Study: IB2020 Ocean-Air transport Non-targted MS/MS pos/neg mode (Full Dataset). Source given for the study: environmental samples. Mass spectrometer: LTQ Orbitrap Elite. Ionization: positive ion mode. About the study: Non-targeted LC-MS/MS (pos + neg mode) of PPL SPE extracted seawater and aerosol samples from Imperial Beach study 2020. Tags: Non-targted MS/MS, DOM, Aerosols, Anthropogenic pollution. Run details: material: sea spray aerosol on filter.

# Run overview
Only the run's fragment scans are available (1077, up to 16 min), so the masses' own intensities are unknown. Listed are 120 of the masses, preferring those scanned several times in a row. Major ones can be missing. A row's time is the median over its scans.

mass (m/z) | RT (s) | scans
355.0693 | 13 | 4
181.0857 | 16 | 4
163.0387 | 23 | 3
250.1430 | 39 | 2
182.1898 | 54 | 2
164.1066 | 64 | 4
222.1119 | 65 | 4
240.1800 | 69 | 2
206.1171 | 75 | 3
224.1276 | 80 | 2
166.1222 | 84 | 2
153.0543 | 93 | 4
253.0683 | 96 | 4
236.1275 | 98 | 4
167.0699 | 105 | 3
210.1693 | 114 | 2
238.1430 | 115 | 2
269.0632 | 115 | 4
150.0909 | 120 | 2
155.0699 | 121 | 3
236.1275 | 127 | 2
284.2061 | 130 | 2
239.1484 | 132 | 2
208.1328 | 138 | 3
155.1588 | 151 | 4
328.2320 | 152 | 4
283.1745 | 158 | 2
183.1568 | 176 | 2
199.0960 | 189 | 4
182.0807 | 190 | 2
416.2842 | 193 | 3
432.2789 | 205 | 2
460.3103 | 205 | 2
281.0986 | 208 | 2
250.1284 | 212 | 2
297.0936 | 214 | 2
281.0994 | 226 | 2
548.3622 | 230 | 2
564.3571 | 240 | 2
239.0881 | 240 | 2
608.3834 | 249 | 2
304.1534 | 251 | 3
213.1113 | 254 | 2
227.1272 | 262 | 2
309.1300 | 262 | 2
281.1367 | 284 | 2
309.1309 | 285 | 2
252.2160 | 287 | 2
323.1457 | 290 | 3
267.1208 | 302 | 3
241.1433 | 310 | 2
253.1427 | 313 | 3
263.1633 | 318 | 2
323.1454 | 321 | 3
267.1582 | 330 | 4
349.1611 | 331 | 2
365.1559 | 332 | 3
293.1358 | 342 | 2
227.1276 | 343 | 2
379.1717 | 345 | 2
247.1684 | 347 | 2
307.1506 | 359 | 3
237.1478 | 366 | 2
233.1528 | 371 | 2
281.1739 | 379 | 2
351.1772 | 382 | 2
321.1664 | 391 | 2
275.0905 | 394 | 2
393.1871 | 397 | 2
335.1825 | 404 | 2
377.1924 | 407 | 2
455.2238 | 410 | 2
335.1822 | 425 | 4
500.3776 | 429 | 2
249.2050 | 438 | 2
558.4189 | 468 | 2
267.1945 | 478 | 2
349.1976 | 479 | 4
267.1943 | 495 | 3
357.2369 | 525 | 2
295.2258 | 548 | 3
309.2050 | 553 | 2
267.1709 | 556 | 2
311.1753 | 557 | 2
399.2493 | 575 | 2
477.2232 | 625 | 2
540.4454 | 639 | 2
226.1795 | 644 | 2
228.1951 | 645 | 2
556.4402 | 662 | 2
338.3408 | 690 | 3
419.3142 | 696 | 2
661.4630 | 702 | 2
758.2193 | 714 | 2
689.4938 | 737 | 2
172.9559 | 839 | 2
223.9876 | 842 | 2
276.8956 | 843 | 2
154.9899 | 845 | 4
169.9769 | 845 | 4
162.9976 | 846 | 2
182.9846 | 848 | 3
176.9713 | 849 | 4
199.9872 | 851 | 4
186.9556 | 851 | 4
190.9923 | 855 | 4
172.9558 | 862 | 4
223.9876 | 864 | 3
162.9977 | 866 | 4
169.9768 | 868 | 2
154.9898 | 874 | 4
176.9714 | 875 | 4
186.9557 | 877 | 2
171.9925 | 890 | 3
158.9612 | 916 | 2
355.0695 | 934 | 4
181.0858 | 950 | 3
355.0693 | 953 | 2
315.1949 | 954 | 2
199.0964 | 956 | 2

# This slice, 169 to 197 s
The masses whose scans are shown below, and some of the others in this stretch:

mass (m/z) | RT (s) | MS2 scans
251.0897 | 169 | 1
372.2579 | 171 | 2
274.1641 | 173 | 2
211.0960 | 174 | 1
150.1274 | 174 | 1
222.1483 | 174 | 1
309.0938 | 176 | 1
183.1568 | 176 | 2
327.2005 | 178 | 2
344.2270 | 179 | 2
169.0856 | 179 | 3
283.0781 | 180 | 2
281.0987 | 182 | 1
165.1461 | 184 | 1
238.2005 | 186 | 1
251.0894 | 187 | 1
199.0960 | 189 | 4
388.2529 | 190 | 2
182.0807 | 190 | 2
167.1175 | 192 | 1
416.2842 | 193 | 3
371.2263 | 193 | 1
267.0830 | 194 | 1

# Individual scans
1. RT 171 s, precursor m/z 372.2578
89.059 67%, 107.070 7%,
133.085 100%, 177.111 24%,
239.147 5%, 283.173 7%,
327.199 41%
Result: C16H38NO8+; most likely C16H34O8 as [M+NH4]+. No structure assigned. Likely class: Organooxygen compounds.
Candidates for C16H34O8 [M+NH4]+, with the chance of each: CCOCCOCCOCCOCCOCCOCCOCCO, p=0.20; something else, p=0.80
Peaks: 327.199 C14H31O8+ loss of C2H7N; 239.147 C10H23O6+; 177.111 C8H17O4+; 133.085 C6H13O3+; 107.070 C4H11O3+; 89.059 C4H9O2+

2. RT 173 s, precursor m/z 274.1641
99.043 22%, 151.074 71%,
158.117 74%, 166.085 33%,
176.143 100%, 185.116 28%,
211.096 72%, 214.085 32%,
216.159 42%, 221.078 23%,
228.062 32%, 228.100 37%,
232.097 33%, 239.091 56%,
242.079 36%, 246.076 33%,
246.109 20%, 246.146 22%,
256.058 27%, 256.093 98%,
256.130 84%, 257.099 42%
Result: Fragments with one fitting formula: 158.117 C8H16NO2+, 99.043 C5H7O2+. No confident formula. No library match.

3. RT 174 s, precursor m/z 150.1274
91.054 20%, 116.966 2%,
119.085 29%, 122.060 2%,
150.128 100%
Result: Composition C10H16N+; not identified further. Likely class: Benzene and substituted derivatives.
Peaks: 150.128 C10H16N+ precursor; 119.085 C9H11+ loss of CH5N; 91.054 C7H7+ loss of C3H9N

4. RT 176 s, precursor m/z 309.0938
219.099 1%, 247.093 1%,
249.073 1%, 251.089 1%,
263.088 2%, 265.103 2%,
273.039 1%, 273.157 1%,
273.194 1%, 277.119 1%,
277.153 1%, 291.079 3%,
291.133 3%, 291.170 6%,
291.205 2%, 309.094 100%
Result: C13H18NaO7+; most likely C13H18O7 as [M+Na]+. No structure assigned.

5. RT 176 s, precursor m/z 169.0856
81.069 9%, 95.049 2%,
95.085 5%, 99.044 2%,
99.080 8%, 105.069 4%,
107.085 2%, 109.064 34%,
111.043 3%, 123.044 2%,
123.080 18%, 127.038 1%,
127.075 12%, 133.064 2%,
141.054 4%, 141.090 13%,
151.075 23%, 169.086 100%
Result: Composition C9H13O3+; not identified further.
Candidates for C9H12O3 [M+H]+, with the chance of each: 3-methyl-2-(3-oxobutyl)-2H-furan-5-one, CC(=O)CCC1OC(=O)C=C1C, p=0.06; Epoxyoxophorone, CC1(C)CC(=O)C2OC2(C)C1=O, p=0.04; 2-(3-oxobutyl)cyclopentane-1,3-dione, CC(=O)CCC1C(=O)CCC1=O, p=0.03; CC(=O)CCC1=C(C)COC1=O (in silico), p=0.03; something else, p=0.84
Peaks: 169.086 C9H13O3+ precursor; 151.075 C9H11O2+ loss of H2O; 141.090 C8H13O2+ loss of CO; 141.054 C7H9O3+ loss of C2H4; 133.064 C9H9O+ loss of 2 H2O; 127.075 C7H11O2+ loss of C2H2O; 127.038 C6H7O3+ loss of C3H6; 123.080 C8H11O+ loss of CH2O2; 123.044 C7H7O2+ loss of C2H6O; 111.043 C6H7O2+ loss of C3H6O; 109.064 C7H9O+ loss of C2H4O2; 107.085 C8H11+ loss of CH2O3; 105.069 C8H9+ loss of CH2O2 + H2O; 99.080 C6H11O+ loss of C3H2O2; 99.044 C5H7O2+ loss of C4H6O; 95.085 C7H11+ loss of C2H2O3; 95.049 C6H7O+ loss of C3H6O2; 81.069 C6H9+ loss of C3H4O3

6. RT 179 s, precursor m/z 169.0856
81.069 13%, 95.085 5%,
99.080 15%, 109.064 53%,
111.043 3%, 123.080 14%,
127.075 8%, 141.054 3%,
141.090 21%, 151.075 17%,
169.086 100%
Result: C9H13O3+; most likely C9H12O3 as [M+H]+. No structure assigned.
Candidates for C9H12O3 [M+H]+, with the chance of each: 3-methyl-2-(3-oxobutyl)-2H-furan-5-one, CC(=O)CCC1OC(=O)C=C1C, p=0.13; 3,5-dimethyl-5-(2-oxopropyl)furan-2-one, CC(=O)CC1(C)C=C(C)C(=O)O1, p=0.04; 8-oxaspiro[4.5]decane-7,9-dione, O=C1CC2(CCCC2)CC(=O)O1, p=0.03; something else, p=0.80
Peaks: 169.086 C9H13O3+ precursor; 151.075 C9H11O2+ loss of H2O; 141.090 C8H13O2+ loss of CO; 141.054 C7H9O3+ loss of C2H4; 127.075 C7H11O2+ loss of C2H2O; 123.080 C8H11O+ loss of CH2O2; 111.043 C6H7O2+ loss of C3H6O; 109.064 C7H9O+ loss of C2H4O2; 99.080 C6H11O+ loss of C3H2O2; 95.085 C7H11+ loss of C2H2O3; 81.069 C6H9+ loss of C3H4O3

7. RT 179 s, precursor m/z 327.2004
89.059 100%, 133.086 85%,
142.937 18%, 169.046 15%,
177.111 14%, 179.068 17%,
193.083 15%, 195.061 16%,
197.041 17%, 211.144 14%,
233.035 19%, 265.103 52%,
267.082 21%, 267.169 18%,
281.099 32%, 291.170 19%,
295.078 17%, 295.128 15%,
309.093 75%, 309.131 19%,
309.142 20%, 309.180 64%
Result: Tentatively heptaethylene glycol, OCCOCCOCCOCCOCCOCCOCCO (C14H30O8, [M+H]+).

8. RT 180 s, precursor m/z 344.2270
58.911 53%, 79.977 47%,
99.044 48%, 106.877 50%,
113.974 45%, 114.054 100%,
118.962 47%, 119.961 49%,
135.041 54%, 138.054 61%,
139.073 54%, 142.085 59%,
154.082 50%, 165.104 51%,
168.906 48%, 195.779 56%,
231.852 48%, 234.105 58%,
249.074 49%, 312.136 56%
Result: Elutes with scan 7, and the two masses fit one molecule, C14H30O8, as [M+H]+ there and [M+NH4]+ here. That would make the ion C14H34NO8+.

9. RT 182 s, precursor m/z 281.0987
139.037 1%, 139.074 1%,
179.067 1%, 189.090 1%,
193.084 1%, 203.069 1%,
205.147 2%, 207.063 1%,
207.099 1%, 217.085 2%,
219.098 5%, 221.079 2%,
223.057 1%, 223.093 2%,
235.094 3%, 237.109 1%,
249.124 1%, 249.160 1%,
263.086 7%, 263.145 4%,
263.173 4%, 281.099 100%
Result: C12H18NaO6+; most likely C12H18O6 as [M+Na]+. No structure assigned.

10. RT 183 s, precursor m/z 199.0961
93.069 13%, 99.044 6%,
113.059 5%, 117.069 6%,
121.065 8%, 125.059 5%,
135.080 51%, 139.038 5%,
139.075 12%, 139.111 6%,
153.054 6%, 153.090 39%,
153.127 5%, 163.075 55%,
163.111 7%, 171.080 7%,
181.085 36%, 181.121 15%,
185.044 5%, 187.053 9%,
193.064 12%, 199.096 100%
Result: C10H15O4+; most likely C10H14O4 as [M+H]+. No structure assigned.
Peaks: 199.096 C10H15O4+ precursor; 181.085 C10H13O3+ loss of H2O; 163.075 C10H11O2+ loss of 2 H2O; 153.090 C9H13O2+ loss of CH2O2; 153.054 C8H9O3+ loss of C2H6O; 139.075 C8H11O2+ loss of C2H4O2; 139.038 C7H7O3+ loss of C3H8O; 135.080 C9H11O+ loss of CH2O2 + H2O; 125.059 C7H9O2+ loss of C3H6O2; 121.065 C8H9O+ loss of C2H6O3; 117.069 C9H9+; 113.059 C6H9O2+ loss of C4H6O2; 99.044 C5H7O2+; 93.069 C7H9+

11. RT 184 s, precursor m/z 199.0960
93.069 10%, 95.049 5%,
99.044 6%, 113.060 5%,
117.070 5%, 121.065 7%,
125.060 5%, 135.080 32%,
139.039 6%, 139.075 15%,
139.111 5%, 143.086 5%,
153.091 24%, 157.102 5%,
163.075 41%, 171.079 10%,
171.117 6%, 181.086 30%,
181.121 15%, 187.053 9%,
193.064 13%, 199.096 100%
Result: C10H15O4+; most likely C10H14O4 as [M+H]+. No structure assigned.
Peaks: 199.096 C10H15O4+ precursor; 181.086 C10H13O3+ loss of H2O; 163.075 C10H11O2+ loss of 2 H2O; 153.091 C9H13O2+ loss of CH2O2; 139.075 C8H11O2+ loss of C2H4O2; 139.039 C7H7O3+ loss of C3H8O; 135.080 C9H11O+ loss of CH2O2 + H2O; 125.060 C7H9O2+ loss of C3H6O2; 121.065 C8H9O+ loss of C2H6O3; 117.070 C9H9+; 113.060 C6H9O2+ loss of C4H6O2; 99.044 C5H7O2+; 95.049 C6H7O+; 93.069 C7H9+

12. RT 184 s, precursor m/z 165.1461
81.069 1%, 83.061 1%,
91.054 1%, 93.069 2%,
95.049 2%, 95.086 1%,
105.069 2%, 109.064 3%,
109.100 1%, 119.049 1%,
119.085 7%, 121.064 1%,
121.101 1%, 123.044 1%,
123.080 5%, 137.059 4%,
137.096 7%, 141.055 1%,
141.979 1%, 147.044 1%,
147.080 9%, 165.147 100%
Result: Tentative composition C11H18N+. The selected precursor is its M+1 isotope peak.

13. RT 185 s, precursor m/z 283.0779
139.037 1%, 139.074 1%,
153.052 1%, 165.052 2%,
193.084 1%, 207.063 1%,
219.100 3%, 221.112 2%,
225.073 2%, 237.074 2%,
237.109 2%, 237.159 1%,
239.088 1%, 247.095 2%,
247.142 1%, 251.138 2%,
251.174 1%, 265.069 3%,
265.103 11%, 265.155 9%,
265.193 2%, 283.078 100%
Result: Composition C11H16NaO7+; not identified further. This scan alone may not settle the call.

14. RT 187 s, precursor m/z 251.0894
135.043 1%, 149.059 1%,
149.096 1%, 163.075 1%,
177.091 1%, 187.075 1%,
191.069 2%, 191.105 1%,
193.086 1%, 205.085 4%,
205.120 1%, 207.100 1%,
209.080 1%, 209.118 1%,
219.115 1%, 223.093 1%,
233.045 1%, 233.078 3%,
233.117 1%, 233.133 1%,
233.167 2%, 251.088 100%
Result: Tentative composition C11H16NaO5+.

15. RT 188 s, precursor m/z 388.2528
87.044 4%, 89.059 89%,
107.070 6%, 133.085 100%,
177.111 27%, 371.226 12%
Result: Likely Octaethylene glycol, OCCOCCOCCOCCOCCOCCOCCOCCO (C16H34O9, [M+NH4]+). Likely class: Organooxygen compounds.
Candidates for C16H34O9 [M+NH4]+, with the chance of each: Octaethylene glycol, OCCOCCOCCOCCOCCOCCOCCOCCO, p=0.90; something else, p=0.10
Peaks: 371.226 C16H35O9+ loss of NH3; 177.111 C8H17O4+; 133.085 C6H13O3+; 107.070 C4H11O3+; 89.059 C4H9O2+; 87.044 C4H7O2+

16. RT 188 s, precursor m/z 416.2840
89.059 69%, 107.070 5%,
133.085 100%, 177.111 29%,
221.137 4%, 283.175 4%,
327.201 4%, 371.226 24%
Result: C18H42NO9+; most likely C18H38O9 as [M+NH4]+. No structure assigned. Likely class: Organooxygen compounds.
Candidates for C18H38O9 [M+NH4]+, with the chance of each: 3,6,9,12,15,18,21,24-octaoxahexacosan-1-ol, CCOCCOCCOCCOCCOCCOCCOCCOCCO, p=0.41; something else, p=0.59
Peaks: 371.226 C16H35O9+ loss of C2H7N; 327.201 C14H31O8+ loss of C4H11NO; 221.137 C10H21O5+; 177.111 C8H17O4+; 133.085 C6H13O3+; 107.070 C4H11O3+; 89.059 C4H9O2+

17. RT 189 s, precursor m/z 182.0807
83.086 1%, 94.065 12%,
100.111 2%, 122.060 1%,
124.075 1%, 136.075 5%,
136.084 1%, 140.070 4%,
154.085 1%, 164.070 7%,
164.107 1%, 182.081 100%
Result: C9H12NO3+; most likely C9H11NO3 as [M+H]+. No structure assigned.
Peaks: 182.081 C9H12NO3+ precursor; 164.070 C9H10NO2+ loss of H2O; 154.085 C8H12NO2+ loss of CO; 140.070 C7H10NO2+ loss of C2H2O; 136.075 C8H10NO+ loss of CH2O2; 124.075 C7H10NO+ loss of C2H2O2; 122.060 C7H8NO+ loss of C2H4O2; 94.065 C6H8N+ loss of C3H4O3; 83.086 C6H11+ loss of C3HNO3

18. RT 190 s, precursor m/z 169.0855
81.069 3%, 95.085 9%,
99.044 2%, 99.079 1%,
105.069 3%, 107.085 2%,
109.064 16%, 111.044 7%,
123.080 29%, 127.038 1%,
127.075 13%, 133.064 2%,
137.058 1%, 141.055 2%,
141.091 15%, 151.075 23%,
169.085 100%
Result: Composition C9H13O3+; not identified further.
Candidates for C9H12O3 [M+H]+, with the chance of each: 3-methyl-2-(3-oxobutyl)-2H-furan-5-one, CC(=O)CCC1OC(=O)C=C1C, p=0.12; Epoxyoxophorone, CC1(C)CC(=O)C2OC2(C)C1=O, p=0.04; 2-(3-oxobutyl)cyclopentane-1,3-dione, CC(=O)CCC1C(=O)CCC1=O, p=0.03; CC(=O)CCC1=C(C)COC1=O (in silico), p=0.03; something else, p=0.78
Peaks: 169.085 C9H13O3+ precursor; 151.075 C9H11O2+ loss of H2O; 141.091 C8H13O2+ loss of CO; 141.055 C7H9O3+ loss of C2H4; 137.058 C8H9O2+ loss of CH4O; 133.064 C9H9O+ loss of 2 H2O; 127.075 C7H11O2+ loss of C2H2O; 127.038 C6H7O3+ loss of C3H6; 123.080 C8H11O+ loss of CH2O2; 111.044 C6H7O2+ loss of C3H6O; 109.064 C7H9O+ loss of C2H4O2; 107.085 C8H11+ loss of CH2O3; 105.069 C8H9+ loss of CH2O2 + H2O; 99.079 C6H11O+ loss of C3H2O2; 99.044 C5H7O2+ loss of C4H6O; 95.085 C7H11+ loss of C2H2O3; 81.069 C6H9+ loss of C3H4O3

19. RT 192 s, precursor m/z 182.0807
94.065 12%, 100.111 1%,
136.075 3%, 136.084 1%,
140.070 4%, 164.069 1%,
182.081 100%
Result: C9H12NO3+; most likely C9H11NO3 as [M+H]+. No structure assigned.
Peaks: 182.081 C9H12NO3+ precursor; 140.070 C7H10NO2+ loss of C2H2O; 136.075 C8H10NO+ loss of CH2O2; 94.065 C6H8N+ loss of C3H4O3

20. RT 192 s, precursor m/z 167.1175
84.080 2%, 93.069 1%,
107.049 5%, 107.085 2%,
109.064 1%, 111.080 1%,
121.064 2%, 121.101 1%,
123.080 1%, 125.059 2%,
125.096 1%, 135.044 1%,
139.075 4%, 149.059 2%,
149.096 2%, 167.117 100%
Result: C9H15N2O+; most likely C9H14N2O as [M+H]+. No structure assigned.
Peaks: 167.117 C9H15N2O+ precursor; 125.096 C8H13O+ loss of CH2N2; 123.080 C8H11O+ loss of CH4N2; 121.064 C8H9O+ loss of CH6N2; 111.080 C7H11O+ loss of C2H4N2; 109.064 C7H9O+ loss of C2H6N2; 107.085 C8H11+ loss of CH4N2O; 107.049 C7H7O+ loss of C2H8N2; 93.069 C7H9+ loss of C2H6N2O; 84.080 C5H10N+ loss of C4H5NO

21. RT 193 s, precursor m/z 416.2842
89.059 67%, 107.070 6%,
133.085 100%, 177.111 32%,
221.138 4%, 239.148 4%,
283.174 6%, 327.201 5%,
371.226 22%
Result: C18H42NO9+; most likely C18H38O9 as [M+NH4]+. No structure assigned. Likely class: Organooxygen compounds.
Candidates for C18H38O9 [M+NH4]+, with the chance of each: 3,6,9,12,15,18,21,24-octaoxahexacosan-1-ol, CCOCCOCCOCCOCCOCCOCCOCCOCCO, p=0.41; something else, p=0.59
Peaks: 371.226 C16H35O9+ loss of C2H7N; 283.174 C12H27O7+; 239.148 C10H23O6+; 221.138 C10H21O5+; 177.111 C8H17O4+; 133.085 C6H13O3+; 107.070 C4H11O3+; 89.059 C4H9O2+

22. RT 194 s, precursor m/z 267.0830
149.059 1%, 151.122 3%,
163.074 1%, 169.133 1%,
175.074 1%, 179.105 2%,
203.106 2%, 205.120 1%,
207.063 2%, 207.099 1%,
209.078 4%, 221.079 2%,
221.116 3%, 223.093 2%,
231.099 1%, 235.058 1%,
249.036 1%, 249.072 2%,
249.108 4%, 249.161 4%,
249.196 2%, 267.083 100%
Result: Composition C11H16NaO6+; not identified further. This ion alone may not settle the call.

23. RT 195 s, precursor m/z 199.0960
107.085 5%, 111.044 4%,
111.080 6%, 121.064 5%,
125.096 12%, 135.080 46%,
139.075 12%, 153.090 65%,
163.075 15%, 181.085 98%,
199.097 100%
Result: C10H15O4+; most likely C10H14O4 as [M+H]+. No structure assigned.
Peaks: 199.097 C10H15O4+ precursor; 181.085 C10H13O3+ loss of H2O; 163.075 C10H11O2+ loss of 2 H2O; 153.090 C9H13O2+ loss of CH2O2; 139.075 C8H11O2+ loss of C2H4O2; 135.080 C9H11O+ loss of CH2O2 + H2O; 125.096 C8H13O+ loss of C2H2O3; 121.064 C8H9O+ loss of C2H6O3; 111.080 C7H11O+ loss of C3H4O3; 111.044 C6H7O2+ loss of C4H8O2; 107.085 C8H11+ loss of C2H4O4

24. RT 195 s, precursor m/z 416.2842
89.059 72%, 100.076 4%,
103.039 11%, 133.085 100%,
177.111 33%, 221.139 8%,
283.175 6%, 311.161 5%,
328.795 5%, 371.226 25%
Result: C18H42NO9+; most likely C18H38O9 as [M+NH4]+. No structure assigned. Likely class: Organooxygen compounds.
Candidates for C18H38O9 [M+NH4]+, with the chance of each: 3,6,9,12,15,18,21,24-octaoxahexacosan-1-ol, CCOCCOCCOCCOCCOCCOCCOCCOCCO, p=0.41; something else, p=0.59
Peaks: 371.226 C16H35O9+ loss of C2H7N; 177.111 C8H17O4+; 133.085 C6H13O3+; 103.039 C4H7O3+; 89.059 C4H9O2+

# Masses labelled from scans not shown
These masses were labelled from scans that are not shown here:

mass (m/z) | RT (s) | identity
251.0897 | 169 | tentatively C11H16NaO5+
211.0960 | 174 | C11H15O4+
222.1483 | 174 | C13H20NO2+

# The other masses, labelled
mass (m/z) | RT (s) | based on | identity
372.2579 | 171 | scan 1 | probably C16H34O8 [M+NH4]+, in a PEG-type series, so probably a contaminant
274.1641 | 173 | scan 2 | no label
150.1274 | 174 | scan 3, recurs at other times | C10H16N+ (perhaps background, or a peak's tail)
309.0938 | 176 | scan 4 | probably C13H18O7 [M+Na]+
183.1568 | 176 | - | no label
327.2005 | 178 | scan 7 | tentatively heptaethylene glycol, C14H30O8 [M+H]+, usually a lab contaminant
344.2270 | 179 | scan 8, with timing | probably [M+NH4]+ of the molecule that gives 327.2005 (tentatively heptaethylene glycol), usually a lab contaminant
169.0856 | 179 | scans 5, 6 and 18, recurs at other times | probably C9H12O3 [M+H]+ (perhaps background, or a peak's tail)
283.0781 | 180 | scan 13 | probably C11H16NaO7+
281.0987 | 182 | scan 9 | probably C12H18O6 [M+Na]+
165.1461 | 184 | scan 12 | perhaps an isotope peak of C11H18N+
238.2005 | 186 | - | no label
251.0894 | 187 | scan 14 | tentatively C11H16NaO5+
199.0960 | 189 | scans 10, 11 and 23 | probably C10H14O4 [M+H]+
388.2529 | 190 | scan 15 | likely Octaethylene glycol, C16H34O9 [M+NH4]+, usually a lab contaminant
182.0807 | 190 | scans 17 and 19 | probably C9H11NO3 [M+H]+
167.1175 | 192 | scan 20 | probably C9H14N2O [M+H]+
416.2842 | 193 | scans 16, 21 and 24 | probably C18H38O9 [M+NH4]+, in a PEG-type series, so probably a contaminant
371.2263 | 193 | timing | probably [M+H]+ of the molecule that gives 388.2529 (likely Octaethylene glycol), usually a lab contaminant
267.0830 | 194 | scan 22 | probably C11H16NaO6+

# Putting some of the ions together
- At 178 s, 2 masses probably come from one molecule, tentatively heptaethylene glycol (C14H30O8), usually a lab contaminant: 327.2005 [M+H]+ and 344.2270 [M+NH4]+.
- At 190 s, 2 masses probably come from one molecule, likely Octaethylene glycol (C16H34O9), usually a lab contaminant: 388.2529 [M+NH4]+ and 371.2263 [M+H]+.